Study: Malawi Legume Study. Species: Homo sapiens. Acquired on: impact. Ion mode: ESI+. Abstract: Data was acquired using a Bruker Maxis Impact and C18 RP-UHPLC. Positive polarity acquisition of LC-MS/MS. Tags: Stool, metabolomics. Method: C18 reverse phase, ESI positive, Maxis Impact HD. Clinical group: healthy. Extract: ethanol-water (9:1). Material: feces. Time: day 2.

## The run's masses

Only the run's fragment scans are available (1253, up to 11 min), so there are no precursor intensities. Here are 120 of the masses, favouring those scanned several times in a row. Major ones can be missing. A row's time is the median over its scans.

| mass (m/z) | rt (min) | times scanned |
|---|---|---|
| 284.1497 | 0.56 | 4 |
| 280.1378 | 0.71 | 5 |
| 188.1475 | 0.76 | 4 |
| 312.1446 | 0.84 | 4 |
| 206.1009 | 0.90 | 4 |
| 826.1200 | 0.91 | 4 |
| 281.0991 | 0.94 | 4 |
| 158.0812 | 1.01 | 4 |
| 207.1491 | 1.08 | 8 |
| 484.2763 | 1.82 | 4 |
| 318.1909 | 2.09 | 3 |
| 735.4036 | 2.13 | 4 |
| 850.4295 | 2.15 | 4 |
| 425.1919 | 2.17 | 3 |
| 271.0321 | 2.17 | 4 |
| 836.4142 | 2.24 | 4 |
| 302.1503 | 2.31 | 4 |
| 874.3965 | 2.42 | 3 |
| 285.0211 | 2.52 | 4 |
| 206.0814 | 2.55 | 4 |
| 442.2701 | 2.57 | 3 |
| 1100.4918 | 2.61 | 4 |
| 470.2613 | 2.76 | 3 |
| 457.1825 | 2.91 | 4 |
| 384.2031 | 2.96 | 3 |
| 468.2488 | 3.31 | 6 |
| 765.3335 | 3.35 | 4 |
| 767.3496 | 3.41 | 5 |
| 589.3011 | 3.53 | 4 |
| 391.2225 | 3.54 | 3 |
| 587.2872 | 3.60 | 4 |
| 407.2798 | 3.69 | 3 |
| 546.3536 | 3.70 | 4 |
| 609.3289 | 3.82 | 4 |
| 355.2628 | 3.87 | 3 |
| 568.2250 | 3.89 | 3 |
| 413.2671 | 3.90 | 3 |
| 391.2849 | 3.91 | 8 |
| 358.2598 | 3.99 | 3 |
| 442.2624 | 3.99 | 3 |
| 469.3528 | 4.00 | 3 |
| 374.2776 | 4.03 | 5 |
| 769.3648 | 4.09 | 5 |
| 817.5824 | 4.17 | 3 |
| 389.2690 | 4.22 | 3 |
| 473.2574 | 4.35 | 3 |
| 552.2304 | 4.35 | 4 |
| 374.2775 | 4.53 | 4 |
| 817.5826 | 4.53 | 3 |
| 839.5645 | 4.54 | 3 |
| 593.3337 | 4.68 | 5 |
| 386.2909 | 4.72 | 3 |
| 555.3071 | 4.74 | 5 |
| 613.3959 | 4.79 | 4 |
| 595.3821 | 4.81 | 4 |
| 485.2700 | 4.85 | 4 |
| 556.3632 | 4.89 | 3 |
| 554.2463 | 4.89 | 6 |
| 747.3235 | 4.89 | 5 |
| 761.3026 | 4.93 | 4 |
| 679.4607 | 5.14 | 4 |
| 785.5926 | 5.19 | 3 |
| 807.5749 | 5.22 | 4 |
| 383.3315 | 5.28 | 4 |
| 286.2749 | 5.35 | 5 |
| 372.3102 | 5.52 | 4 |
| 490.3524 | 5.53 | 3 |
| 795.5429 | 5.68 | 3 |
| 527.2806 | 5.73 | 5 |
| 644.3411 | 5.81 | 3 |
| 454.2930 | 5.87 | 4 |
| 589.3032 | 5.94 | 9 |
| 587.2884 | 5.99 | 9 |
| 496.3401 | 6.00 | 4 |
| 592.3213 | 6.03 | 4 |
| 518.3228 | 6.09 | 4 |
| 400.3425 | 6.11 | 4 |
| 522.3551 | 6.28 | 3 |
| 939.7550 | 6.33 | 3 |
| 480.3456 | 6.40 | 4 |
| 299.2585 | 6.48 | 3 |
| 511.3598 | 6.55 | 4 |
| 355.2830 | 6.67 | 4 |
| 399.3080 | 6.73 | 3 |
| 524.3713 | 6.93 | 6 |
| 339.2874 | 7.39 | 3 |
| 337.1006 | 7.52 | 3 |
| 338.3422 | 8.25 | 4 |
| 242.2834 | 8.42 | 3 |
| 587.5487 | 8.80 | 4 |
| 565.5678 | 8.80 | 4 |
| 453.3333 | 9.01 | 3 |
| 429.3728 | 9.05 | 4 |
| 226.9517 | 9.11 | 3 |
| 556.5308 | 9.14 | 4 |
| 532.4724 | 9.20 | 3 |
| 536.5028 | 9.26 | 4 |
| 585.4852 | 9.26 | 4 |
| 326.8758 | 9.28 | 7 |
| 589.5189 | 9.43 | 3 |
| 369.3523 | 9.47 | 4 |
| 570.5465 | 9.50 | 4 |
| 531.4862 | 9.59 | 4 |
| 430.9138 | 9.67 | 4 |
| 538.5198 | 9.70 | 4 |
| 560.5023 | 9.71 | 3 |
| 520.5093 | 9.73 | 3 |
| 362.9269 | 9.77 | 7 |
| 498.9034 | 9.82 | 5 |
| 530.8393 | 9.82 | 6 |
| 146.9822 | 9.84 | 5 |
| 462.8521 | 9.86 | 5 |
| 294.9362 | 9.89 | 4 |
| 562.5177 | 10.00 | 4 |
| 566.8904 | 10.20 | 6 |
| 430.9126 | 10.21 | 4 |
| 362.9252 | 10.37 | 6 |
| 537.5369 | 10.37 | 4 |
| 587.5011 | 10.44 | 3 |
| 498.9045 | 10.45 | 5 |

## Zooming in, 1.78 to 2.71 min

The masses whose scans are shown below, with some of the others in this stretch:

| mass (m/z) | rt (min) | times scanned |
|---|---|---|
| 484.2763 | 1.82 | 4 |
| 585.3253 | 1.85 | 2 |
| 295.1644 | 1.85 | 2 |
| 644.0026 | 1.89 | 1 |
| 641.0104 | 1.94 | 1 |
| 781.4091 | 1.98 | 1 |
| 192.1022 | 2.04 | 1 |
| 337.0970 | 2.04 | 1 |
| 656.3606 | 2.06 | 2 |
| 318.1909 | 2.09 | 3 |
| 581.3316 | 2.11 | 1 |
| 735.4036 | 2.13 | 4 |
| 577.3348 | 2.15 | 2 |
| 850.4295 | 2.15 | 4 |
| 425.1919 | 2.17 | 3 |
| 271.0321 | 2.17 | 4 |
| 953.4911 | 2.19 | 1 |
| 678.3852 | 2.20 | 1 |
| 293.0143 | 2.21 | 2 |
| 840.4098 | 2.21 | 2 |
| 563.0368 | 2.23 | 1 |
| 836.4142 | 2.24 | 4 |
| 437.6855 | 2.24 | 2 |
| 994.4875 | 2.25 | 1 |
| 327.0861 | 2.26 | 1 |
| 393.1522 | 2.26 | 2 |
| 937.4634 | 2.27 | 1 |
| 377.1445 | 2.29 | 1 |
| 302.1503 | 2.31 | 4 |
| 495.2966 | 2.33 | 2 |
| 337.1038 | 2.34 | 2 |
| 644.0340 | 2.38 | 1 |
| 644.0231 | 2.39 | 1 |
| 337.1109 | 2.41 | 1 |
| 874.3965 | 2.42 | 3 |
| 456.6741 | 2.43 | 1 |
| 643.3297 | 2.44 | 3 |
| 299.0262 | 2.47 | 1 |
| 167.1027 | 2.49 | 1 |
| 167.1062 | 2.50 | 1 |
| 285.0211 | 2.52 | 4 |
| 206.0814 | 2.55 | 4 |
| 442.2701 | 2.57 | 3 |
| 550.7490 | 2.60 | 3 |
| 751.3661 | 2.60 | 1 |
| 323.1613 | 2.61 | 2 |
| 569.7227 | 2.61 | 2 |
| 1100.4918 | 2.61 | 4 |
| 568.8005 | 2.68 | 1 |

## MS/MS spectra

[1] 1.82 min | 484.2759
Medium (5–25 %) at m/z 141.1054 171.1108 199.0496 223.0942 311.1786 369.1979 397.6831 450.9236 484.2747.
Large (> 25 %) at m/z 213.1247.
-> Ion C22H38N5O7+, likely [M+H]+ of C22H37N5O7; structure open. A better scan would help confirm this. (p = 0.87).
Peaks: 199.0496 C11H7N2O2+ | 213.1247 C10H17N2O3+ | 223.0942 C7H15N2O6+ | 484.2747 C22H38N5O7+ (precursor)

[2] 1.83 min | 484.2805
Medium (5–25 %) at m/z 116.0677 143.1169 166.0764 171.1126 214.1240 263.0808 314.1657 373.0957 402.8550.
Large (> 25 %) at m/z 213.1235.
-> Ion formula probably C22H38N5O7+. A better scan would help confirm this. (p = 0.69).
Peaks: 171.1126 C8H15N2O2+ | 213.1235 C10H17N2O3+ | 263.0808 C16H11N2O2+ | 314.1657 C9H24N5O7+

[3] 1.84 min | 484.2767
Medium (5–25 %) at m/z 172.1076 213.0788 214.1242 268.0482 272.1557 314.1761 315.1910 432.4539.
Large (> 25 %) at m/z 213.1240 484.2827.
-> Ion C22H38N5O7+, likely [M+H]+ of C22H37N5O7; structure open. A better scan would help confirm this. (p = 0.89).
Peaks: 172.1076 C7H14N3O2+ | 213.1240 C10H17N2O3+ | 214.1242 C14H16NO+ | 272.1557 C7H22N5O6+ | 314.1761 C19H24NO3+ | 315.1910 C15H27N2O5+ | 484.2827 C22H38N5O7+ (precursor)

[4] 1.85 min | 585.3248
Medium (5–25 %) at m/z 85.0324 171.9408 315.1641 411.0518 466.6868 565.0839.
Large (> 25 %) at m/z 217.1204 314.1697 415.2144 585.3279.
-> Ion C26H45N6O9+, likely [M+H]+ of C26H44N6O9; structure open. (p = 0.91). Likely class: Polypeptides. A better scan would help confirm this.
Peaks: 217.1204 C10H13N6+
Candidates for C26H44N6O9 [M+H]+, with the chance of each: CC(N)C(=O)NC(C(=O)NC(C(=O)N1CCCC1C(=O)N1CCCC1C(=O)NC(C(=O)O)C(C)O)C(C)O)C(C)C (in silico) 0.14 | not listed 0.86

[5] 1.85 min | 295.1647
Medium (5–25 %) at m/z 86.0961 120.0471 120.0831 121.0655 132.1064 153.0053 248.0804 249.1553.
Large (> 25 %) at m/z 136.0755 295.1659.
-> Ion C15H23N2O4+, likely [M+H]+ of C15H22N2O4; structure open. (p = 0.97). Likely class: Carboxylic acids and derivatives.
Peaks: 86.0961 C5H12N+ | 121.0655 C8H9O+ | 136.0755 C8H10NO+ | 295.1659 C15H23N2O4+ (precursor)
Candidates for C15H22N2O4 [M+H]+, with the chance of each: H-Tyr-Leu-OH, CC(C)CC(NC(=O)C(N)Cc1ccc(O)cc1)C(=O)O 0.14 | H-Tyr-Ile-OH, CCC(C)C(NC(=O)C(N)Cc1ccc(O)cc1)C(=O)O 0.07 | not listed 0.79

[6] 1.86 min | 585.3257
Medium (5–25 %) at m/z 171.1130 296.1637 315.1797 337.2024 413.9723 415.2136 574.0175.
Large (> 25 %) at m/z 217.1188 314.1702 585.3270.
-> Ion C26H45N6O9+, likely [M+H]+ of C26H44N6O9; structure open. (p = 0.90). Likely class: Polypeptides. A better scan would help confirm this.
Peaks: 171.1130 C8H15N2O2+ | 296.1637 C19H22NO2+ | 314.1702 C14H24N3O5+ | 337.2024 C19H29O5+ | 585.3270 C26H45N6O9+ (precursor)
Candidates for C26H44N6O9 [M+H]+, with the chance of each: CC(N)C(=O)NC(C(=O)NC(C(=O)N1CCCC1C(=O)N1CCCC1C(=O)NC(C(=O)O)C(C)O)C(C)O)C(C)C (in silico) 0.12 | not listed 0.88

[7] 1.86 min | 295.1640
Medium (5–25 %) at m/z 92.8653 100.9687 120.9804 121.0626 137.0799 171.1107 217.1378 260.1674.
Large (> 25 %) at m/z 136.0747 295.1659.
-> Ion C15H23N2O4+, likely [M+H]+ of C15H22N2O4; structure open. (p = 0.73). Likely class: Carboxylic acids and derivatives.
Peaks: 136.0747 C8H10NO+ | 295.1659 C15H23N2O4+ (precursor)

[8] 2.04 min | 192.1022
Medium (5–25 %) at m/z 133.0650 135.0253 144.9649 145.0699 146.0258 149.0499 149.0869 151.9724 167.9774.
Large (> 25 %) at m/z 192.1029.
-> Ion formula probably C11H14NO2+. A better scan would help confirm this.

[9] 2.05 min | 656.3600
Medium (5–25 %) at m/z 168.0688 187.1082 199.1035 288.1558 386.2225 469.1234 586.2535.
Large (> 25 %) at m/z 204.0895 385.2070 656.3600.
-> Ion C29H50N7O10+, likely [M+H]+ of C29H49N7O10; structure open. A better scan would help confirm this. (p = 0.75).
Peaks: 187.1082 C8H15N2O3+ | 199.1035 C4H15N4O5+ | 386.2225 C13H32N5O8+ | 656.3600 C29H50N7O10+ (precursor)
Candidates for C29H49N7O10 [M+H]+, with the chance of each: CC(N)C(=O)NC(C(=O)NC(C(=O)N1CCCC1C(=O)N1CCCC1C(=O)NC(C(=O)NC(C)C(=O)O)C(C)O)C(C)O)C(C)C (in silico) 0.11 | not listed 0.89

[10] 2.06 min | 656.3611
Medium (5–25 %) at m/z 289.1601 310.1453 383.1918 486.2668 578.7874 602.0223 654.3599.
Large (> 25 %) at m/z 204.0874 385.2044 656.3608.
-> Ion C29H50N7O10+, likely [M+H]+ of C29H49N7O10; structure open. (p = 0.85). Likely class: Polypeptides. A better scan would help confirm this.
Candidates for C29H49N7O10 [M+H]+, with the chance of each: CC(N)C(=O)NC(C(=O)NC(C(=O)N1CCCC1C(=O)N1CCCC1C(=O)NC(C(=O)NC(C)C(=O)O)C(C)O)C(C)O)C(C)C (in silico) 0.12 | not listed 0.88

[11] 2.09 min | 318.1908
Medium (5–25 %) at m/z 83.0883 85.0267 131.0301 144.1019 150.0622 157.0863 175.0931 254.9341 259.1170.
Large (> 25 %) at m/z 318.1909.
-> Ion C15H28NO6+, likely [M+H]+ of C15H27NO6; structure open.

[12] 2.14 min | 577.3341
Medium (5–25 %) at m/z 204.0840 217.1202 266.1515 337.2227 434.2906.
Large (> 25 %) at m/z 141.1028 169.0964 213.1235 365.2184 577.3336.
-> Ion formula probably C28H45N6O7+. (p = 0.59).
Peaks: 141.1028 C7H13N2O+ | 169.0964 C8H13N2O2+ | 213.1235 C10H17N2O3+ | 365.2184 C18H29N4O4+ | 577.3336 C28H45N6O7+ (precursor)
Candidates for C28H44N6O7 [M+H]+, with the chance of each: CC(NC(=O)C1CCCN1)C(=O)NC(C(=O)N1CCCC1C(=O)N1CCCC1C(=O)N1CCCC1C(=O)O)C(C)C 0.08 | CC1NC(=O)C2CCCN2C(=O)C(C(C)C)NC(=O)C2CCCN2C(=O)C(C(C)C)NC(=O)C2CC(O)CN2C1=O (in silico) 0.04 | not listed 0.88

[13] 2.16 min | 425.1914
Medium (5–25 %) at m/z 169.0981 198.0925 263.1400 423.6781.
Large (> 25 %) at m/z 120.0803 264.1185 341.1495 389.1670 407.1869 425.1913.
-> Ion formula probably C21H25N6O4+. A better scan would help confirm this.

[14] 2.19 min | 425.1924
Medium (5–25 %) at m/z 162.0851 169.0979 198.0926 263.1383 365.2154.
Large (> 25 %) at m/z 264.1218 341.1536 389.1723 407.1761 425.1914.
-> Ion formula probably C21H25N6O4+. A better scan would help confirm this. (p = 0.79).
Peaks: 169.0979 C8H13N2O2+ | 198.0926 C13H12NO+ | 263.1383 C14H19N2O3+ | 341.1536 C20H17N6+ | 389.1723 C21H21N6O2+ loss of 2 H2O | 425.1914 C21H25N6O4+ (precursor)

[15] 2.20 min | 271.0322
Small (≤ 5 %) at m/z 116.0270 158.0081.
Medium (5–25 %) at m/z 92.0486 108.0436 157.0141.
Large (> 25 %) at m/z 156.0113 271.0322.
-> Neutral formula C9H10N4O2S2 ([M+H]+); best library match sulfamethizole, SMILES Cc1nnc(NS(=O)(=O)c2ccc(N)cc2)s1. Class: Benzene and substituted derivatives.
Peaks: 92.0486 C6H6N+ (*c1ccc(N)cc1) | 108.0436 C6H6NO+ | 116.0270 C3H6N3S+ | 156.0113 C6H6NO2S+ (*S(=O)(=O)c1ccc(N)cc1) | 158.0081 C6H8NS2+ | 271.0322 C9H11N4O2S2+ (precursor)

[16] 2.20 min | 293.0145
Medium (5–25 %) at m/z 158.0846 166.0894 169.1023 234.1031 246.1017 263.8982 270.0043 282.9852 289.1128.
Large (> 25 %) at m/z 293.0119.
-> Comes out with scan 15, and together they fit one molecule, C9H10N4O2S2, as [M+H]+ there and [M+Na]+ here. So this ion is probably C9H10N4NaO2S2+.

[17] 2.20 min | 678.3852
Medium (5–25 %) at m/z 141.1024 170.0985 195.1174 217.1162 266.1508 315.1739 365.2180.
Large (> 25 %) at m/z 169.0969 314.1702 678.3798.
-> Ion C32H52N7O9+, likely [M+H]+ of C32H51N7O9; structure open. A better scan would help confirm this. (p = 0.82).
Peaks: 141.1024 C7H13N2O+ | 169.0969 C8H13N2O2+ | 195.1174 C15H15+ | 266.1508 C13H20N3O3+ | 678.3798 C32H52N7O9+ (precursor)
Candidates for C32H51N7O9 [M+H]+, with the chance of each: CC(N)C(=O)N1CCCC1C(=O)N1CCCC1C(=O)NC(C(=O)N1CCCC1C(=O)N1CCCC1C(=O)NC(C(=O)O)C(C)O)C(C)C (in silico) 0.16 | not listed 0.84

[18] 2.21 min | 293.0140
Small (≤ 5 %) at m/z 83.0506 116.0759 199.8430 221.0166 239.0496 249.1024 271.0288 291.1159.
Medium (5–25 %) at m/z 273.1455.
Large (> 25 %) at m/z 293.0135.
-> Comes out with scan 15, and the two masses fit one molecule, C9H10N4O2S2, as [M+H]+ there and [M+Na]+ here. The ion is then C9H10N4NaO2S2+.

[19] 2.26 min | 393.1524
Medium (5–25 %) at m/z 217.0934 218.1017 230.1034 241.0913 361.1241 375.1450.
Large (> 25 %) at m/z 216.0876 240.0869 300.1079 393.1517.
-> [M+H]+ of C16H20N6O6; best candidate, uncertain: COC(=O)NC(C(=O)OC)C(O)Cc1c(C)nc2n(C)c3nc[nH]c3c(=O)n12. (p = 0.63). Likely class: Carboxylic acids and derivatives.
Peaks: 218.1017 C9H16NO5+ | 300.1079 C14H14N5O3+ loss of C2H7NO3 | 361.1241 C15H17N6O5+ loss of CH4O | 393.1517 C16H21N6O6+ (precursor)
Candidates for C16H20N6O6 [M+H]+, with the chance of each: COC(=O)NC(C(=O)OC)C(O)Cc1c(C)nc2n(C)c3nc[nH]c3c(=O)n12 0.63 | COC(=O)NC(CC(O)c1c(C)nc2n(C)c3nc[nH]c3c(=O)n12)C(=O)OC (in silico) 0.03 | not listed 0.34

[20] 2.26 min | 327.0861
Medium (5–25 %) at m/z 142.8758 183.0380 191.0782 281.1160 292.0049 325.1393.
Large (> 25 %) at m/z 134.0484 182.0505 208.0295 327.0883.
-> Ion formula probably C11H15N6O4S+. (p = 0.65).
Peaks: 182.0505 C6H8N5S+ | 191.0782 C5H11N4O4+ | 208.0295 C7H6N5OS+ | 327.0883 C11H15N6O4S+ (precursor)
Candidates for C11H14N6O4S [M+H]+, with the chance of each: CSc1nc(NC(=O)NC(C(=O)O)C(C)O)c2[nH]cnc2n1 0.43 | not listed 0.57

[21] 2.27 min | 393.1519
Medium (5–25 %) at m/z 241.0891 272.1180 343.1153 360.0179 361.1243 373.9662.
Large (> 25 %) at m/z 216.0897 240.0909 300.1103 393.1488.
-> Ion formula probably C16H21N6O6+. A better scan would help confirm this. (p = 0.72).
Peaks: 300.1103 C14H14N5O3+ loss of C2H7NO3 | 343.1153 C15H15N6O4+ | 361.1243 C15H17N6O5+ loss of CH4O | 393.1488 C16H21N6O6+ (precursor)
Candidates for C16H20N6O6 [M+H]+, with the chance of each: COC(=O)NC(C(=O)OC)C(O)Cc1c(C)nc2n(C)c3nc[nH]c3c(=O)n12 0.25 | not listed 0.75

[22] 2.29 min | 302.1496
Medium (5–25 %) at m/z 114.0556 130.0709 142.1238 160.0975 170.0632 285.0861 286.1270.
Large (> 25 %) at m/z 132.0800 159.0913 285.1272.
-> Likely trp-pro, NC(Cc1c[nH]c2ccccc12)C(=O)N1CCCC1C(=O)O or a close isomer (C16H19N3O3, [M+H]+). (p = 0.80). Likely class: Carboxylic acids and derivatives. A better scan would help confirm this.
Peaks: 114.0556 C5H8NO2+ | 132.0800 C9H10N+ | 142.1238 C8H16NO+ | 159.0913 C10H11N2+

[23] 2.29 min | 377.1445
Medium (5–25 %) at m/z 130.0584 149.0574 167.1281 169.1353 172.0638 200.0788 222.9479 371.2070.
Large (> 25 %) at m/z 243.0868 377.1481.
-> [M+H]+ of C17H20N4O6; best candidate, uncertain: Riboflavin, Cc1cc2nc3c(=O)[nH]c(=O)nc-3n(CC(O)C(O)C(O)CO)c2cc1C.

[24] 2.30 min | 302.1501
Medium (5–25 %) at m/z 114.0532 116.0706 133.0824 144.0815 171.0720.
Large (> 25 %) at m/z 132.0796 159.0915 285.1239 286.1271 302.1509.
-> Likely trp-pro, NC(Cc1c[nH]c2ccccc12)C(=O)N1CCCC1C(=O)O or a close isomer (C16H19N3O3, [M+H]+). (p = 0.88). Likely class: Carboxylic acids and derivatives.
Peaks: 116.0706 C5H10NO2+ | 132.0796 C9H10N+ | 144.0815 C10H10N+ | 159.0915 C10H11N2+ | 285.1239 C16H17N2O3+ loss of NH3 | 302.1509 C16H20N3O3+ (precursor)

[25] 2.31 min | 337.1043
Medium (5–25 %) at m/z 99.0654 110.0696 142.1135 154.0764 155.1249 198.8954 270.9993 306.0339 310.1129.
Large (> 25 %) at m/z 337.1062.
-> Composition C18H18NaO5+; not identified further. This ion alone may not settle the call.

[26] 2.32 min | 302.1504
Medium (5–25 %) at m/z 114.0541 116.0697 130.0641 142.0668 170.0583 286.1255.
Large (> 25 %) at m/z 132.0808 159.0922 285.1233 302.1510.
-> Likely trp-pro, NC(Cc1c[nH]c2ccccc12)C(=O)N1CCCC1C(=O)O or a close isomer (C16H19N3O3, [M+H]+). (p = 0.88). Likely class: Carboxylic acids and derivatives.
Peaks: 114.0541 C5H8NO2+ | 116.0697 C5H10NO2+ | 130.0641 C9H8N+ | 132.0808 C9H10N+ | 159.0922 C10H11N2+ | 285.1233 C16H17N2O3+ loss of NH3 | 302.1510 C16H20N3O3+ (precursor)

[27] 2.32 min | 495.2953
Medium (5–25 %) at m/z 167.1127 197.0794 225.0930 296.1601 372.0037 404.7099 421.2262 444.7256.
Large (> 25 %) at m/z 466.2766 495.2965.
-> Composition C28H39N4O4+; not identified further. A better scan would help confirm this.

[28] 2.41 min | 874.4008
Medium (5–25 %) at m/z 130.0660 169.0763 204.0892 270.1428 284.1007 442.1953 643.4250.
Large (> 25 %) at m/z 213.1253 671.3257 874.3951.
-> Precursor loses C8H13NO5 to 671.3257. Small ions: 130.0660 C9H8N+.

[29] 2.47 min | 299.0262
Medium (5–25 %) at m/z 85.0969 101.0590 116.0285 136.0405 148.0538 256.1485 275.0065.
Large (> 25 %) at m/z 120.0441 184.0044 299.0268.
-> Ion formula probably C10H11N4O3S2+.

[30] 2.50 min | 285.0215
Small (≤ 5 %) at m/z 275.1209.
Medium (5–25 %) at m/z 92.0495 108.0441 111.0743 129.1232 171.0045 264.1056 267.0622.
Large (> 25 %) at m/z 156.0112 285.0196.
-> [M+H]+ of C10H9ClN4O2S; best candidate, uncertain: Sulfachloropyridazine, Nc1ccc(S(=O)(=O)Nc2ccc(Cl)nn2)cc1. (p = 0.58). Likely class: Benzene and substituted derivatives.
Peaks: 92.0495 C6H6N+ | 108.0441 C6H6NO+ | 156.0112 C6H6NO2S+ | 171.0045 C8H8ClS+ | 285.0196 C10H10ClN4O2S+ (precursor)
Candidates for C10H9ClN4O2S [M+H]+, with the chance of each: Sulfachloropyridazine, Nc1ccc(S(=O)(=O)Nc2ccc(Cl)nn2)cc1 0.58 | Sulfaclozine, Nc1ccc(S(=O)(=O)Nc2cncc(Cl)n2)cc1 0.35 | sulfachlorpyrazine, Nc1ccc(S(=O)(=O)Nc2cnc(Cl)cn2)cc1 0.04 | not listed 0.03

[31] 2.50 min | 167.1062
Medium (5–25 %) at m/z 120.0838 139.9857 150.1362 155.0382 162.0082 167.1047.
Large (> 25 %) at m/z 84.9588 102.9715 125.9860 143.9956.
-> Ion formula probably C10H15O2+. Much of the strong signal is not assigned to this ion.

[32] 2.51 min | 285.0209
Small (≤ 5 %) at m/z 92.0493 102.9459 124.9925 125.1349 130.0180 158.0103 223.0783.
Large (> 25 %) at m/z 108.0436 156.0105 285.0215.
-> [M+H]+ of C10H9ClN4O2S; best candidate, uncertain: Sulfachloropyridazine, Nc1ccc(S(=O)(=O)Nc2ccc(Cl)nn2)cc1. (p = 0.58). Likely class: Benzene and substituted derivatives.
Peaks: 92.0493 C6H6N+ | 108.0436 C6H6NO+ | 156.0105 C6H6NO2S+ | 285.0215 C10H10ClN4O2S+ (precursor)
Candidates for C10H9ClN4O2S [M+H]+, with the chance of each: Sulfachloropyridazine, Nc1ccc(S(=O)(=O)Nc2ccc(Cl)nn2)cc1 0.58 | Sulfaclozine, Nc1ccc(S(=O)(=O)Nc2cncc(Cl)n2)cc1 0.37 | not listed 0.05

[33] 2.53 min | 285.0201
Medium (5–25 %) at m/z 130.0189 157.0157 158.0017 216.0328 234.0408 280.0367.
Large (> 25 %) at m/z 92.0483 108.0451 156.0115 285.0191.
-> [M+H]+ of C10H9ClN4O2S, probably Sulfachloropyridazine, Nc1ccc(S(=O)(=O)Nc2ccc(Cl)nn2)cc1. (p = 0.84). Likely class: Benzene and substituted derivatives.
Peaks: 92.0483 C6H6N+ (*c1ccc(N)cc1) | 108.0451 C6H6NO+ | 156.0115 C6H6NO2S+ (*S(=O)(=O)c1ccc(N)cc1) | 285.0191 C10H10ClN4O2S+ (precursor)
Candidates for C10H9ClN4O2S [M+H]+, with the chance of each: Sulfachloropyridazine, Nc1ccc(S(=O)(=O)Nc2ccc(Cl)nn2)cc1 0.84 | Sulfaclozine, Nc1ccc(S(=O)(=O)Nc2cncc(Cl)n2)cc1 0.04 | not listed 0.12

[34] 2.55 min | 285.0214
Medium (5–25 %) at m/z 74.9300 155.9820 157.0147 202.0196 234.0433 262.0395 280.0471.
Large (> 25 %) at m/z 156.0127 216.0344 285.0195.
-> [M+H]+ of C10H9ClN4O2S; best candidate, uncertain: Sulfachloropyridazine, Nc1ccc(S(=O)(=O)Nc2ccc(Cl)nn2)cc1. (p = 0.58). Likely class: Benzene and substituted derivatives.
Peaks: 156.0127 C6H6NO2S+ | 202.0196 C7H9ClN3S+ loss of C3HNO2 | 285.0195 C10H10ClN4O2S+ (precursor)
Candidates for C10H9ClN4O2S [M+H]+, with the chance of each: Sulfachloropyridazine, Nc1ccc(S(=O)(=O)Nc2ccc(Cl)nn2)cc1 0.58 | Sulfaclozine, Nc1ccc(S(=O)(=O)Nc2cncc(Cl)n2)cc1 0.26 | not listed 0.16

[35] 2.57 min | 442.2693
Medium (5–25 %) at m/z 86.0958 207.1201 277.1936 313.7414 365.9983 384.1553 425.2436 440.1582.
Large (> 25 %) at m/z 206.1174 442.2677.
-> Ion formula probably C25H36N3O4+. A better scan would help confirm this. (p = 0.79).
Peaks: 86.0958 C5H12N+ | 206.1174 C12H16NO2+ | 277.1936 C21H25+ | 425.2436 C25H33N2O4+ loss of NH3 | 442.2677 C25H36N3O4+ (precursor)

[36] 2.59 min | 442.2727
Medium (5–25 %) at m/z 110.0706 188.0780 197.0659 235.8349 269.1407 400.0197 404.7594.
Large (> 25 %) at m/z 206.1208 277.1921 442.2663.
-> Ion formula probably C25H36N3O4+. A better scan would help confirm this.

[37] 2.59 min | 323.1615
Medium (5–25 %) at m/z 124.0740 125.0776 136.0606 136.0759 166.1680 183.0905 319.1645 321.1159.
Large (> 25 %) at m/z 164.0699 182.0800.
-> Ion formula probably C16H23N2O5+. (p = 0.61).
Peaks: 136.0606 C4H10NO4+ | 136.0759 C8H10NO+ | 164.0699 C9H10NO2+ | 182.0800 C9H12NO3+

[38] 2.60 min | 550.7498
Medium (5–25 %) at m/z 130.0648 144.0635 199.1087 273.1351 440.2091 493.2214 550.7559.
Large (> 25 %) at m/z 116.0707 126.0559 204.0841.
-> Small ions: 130.0648 C9H8N+, 126.0559 C6H8NO2+, 116.0707 C5H10NO2+.

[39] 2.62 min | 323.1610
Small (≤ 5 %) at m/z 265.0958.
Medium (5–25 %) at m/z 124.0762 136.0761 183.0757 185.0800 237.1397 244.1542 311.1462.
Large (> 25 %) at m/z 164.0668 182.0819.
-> Ion C16H23N2O5+, likely [M+H]+ of C16H22N2O5; structure open. (p = 0.80).
Peaks: 124.0762 C7H10NO+ | 136.0761 C8H10NO+ | 182.0819 C9H12NO3+ | 183.0757 C8H11N2O3+ | 185.0800 C9H13O4+

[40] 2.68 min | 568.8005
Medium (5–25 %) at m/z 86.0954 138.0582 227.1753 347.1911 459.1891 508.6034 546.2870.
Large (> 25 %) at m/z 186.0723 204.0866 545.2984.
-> Small ions: 86.0954 C5H12N+.

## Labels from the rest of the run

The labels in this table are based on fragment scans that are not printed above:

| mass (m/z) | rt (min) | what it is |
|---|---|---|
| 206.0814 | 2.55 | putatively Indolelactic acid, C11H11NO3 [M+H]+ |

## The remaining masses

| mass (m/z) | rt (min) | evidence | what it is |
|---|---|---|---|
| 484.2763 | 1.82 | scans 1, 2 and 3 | probably C22H37N5O7 [M+H]+ |
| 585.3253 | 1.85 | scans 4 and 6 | probably C26H44N6O9 [M+H]+ |
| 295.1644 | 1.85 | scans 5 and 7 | probably C15H22N2O4 [M+H]+ |
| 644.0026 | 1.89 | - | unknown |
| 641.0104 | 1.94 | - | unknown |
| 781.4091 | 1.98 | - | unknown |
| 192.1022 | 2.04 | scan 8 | tentatively C11H14NO2+ |
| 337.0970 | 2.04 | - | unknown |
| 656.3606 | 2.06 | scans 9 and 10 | probably C29H49N7O10 [M+H]+ |
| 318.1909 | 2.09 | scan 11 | probably C15H27NO6 [M+H]+ |
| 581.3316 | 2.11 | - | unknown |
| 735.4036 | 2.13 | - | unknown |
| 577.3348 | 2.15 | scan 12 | tentatively C28H45N6O7+ |
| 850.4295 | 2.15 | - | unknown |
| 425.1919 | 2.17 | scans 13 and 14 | tentatively C21H25N6O4+ |
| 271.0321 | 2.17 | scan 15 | putatively sulfamethizole, C9H10N4O2S2 [M+H]+, often an added standard |
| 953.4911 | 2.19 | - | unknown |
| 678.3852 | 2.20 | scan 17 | probably C32H51N7O9 [M+H]+ |
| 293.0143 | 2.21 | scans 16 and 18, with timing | probably [M+Na]+ of the molecule that gives 271.0321 (putatively sulfamethizole), often an added standard |
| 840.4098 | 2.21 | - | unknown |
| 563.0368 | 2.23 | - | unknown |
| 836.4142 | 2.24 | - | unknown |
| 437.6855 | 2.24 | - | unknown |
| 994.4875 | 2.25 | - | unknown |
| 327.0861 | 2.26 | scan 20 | tentatively C11H15N6O4S+ |
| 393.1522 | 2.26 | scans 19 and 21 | tentatively COC(=O)NC(C(=O)OC)C(O)Cc1c(C)nc2n(C)c3nc[nH]c3c(=O)n12, C16H20N6O6 [M+H]+ |
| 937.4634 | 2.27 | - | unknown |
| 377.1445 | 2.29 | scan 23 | tentatively Riboflavin, C17H20N4O6 [M+H]+ |
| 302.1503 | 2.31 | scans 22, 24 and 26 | likely trp-pro or an isomer, C16H19N3O3 [M+H]+ |
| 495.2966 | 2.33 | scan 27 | probably C28H39N4O4+ |
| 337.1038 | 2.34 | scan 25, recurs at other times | probably C18H18NaO5+ (perhaps background, or a peak's tail) |
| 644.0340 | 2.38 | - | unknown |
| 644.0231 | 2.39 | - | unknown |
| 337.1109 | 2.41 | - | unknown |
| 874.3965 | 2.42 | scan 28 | unknown |
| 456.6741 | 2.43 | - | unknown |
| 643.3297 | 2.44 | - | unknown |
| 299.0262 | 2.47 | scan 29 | tentatively C10H11N4O3S2+ |
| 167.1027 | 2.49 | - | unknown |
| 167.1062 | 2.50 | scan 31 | tentatively C10H15O2+ (the spectrum may be mixed) |
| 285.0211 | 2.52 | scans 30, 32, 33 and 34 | likely Sulfachloropyridazine, C10H9ClN4O2S [M+H]+, often an added standard |
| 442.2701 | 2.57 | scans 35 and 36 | tentatively C25H36N3O4+ |
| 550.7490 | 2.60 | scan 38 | unknown |
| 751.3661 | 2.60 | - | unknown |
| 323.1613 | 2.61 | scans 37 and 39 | probably C16H22N2O5 [M+H]+ |
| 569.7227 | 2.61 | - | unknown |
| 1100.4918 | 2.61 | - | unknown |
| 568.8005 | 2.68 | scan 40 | unknown |

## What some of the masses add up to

- At 2.17 min, 2 masses probably come from one molecule, putatively sulfamethizole (C9H10N4O2S2), often an added standard: 271.0321 [M+H]+ and 293.0143 [M+Na]+.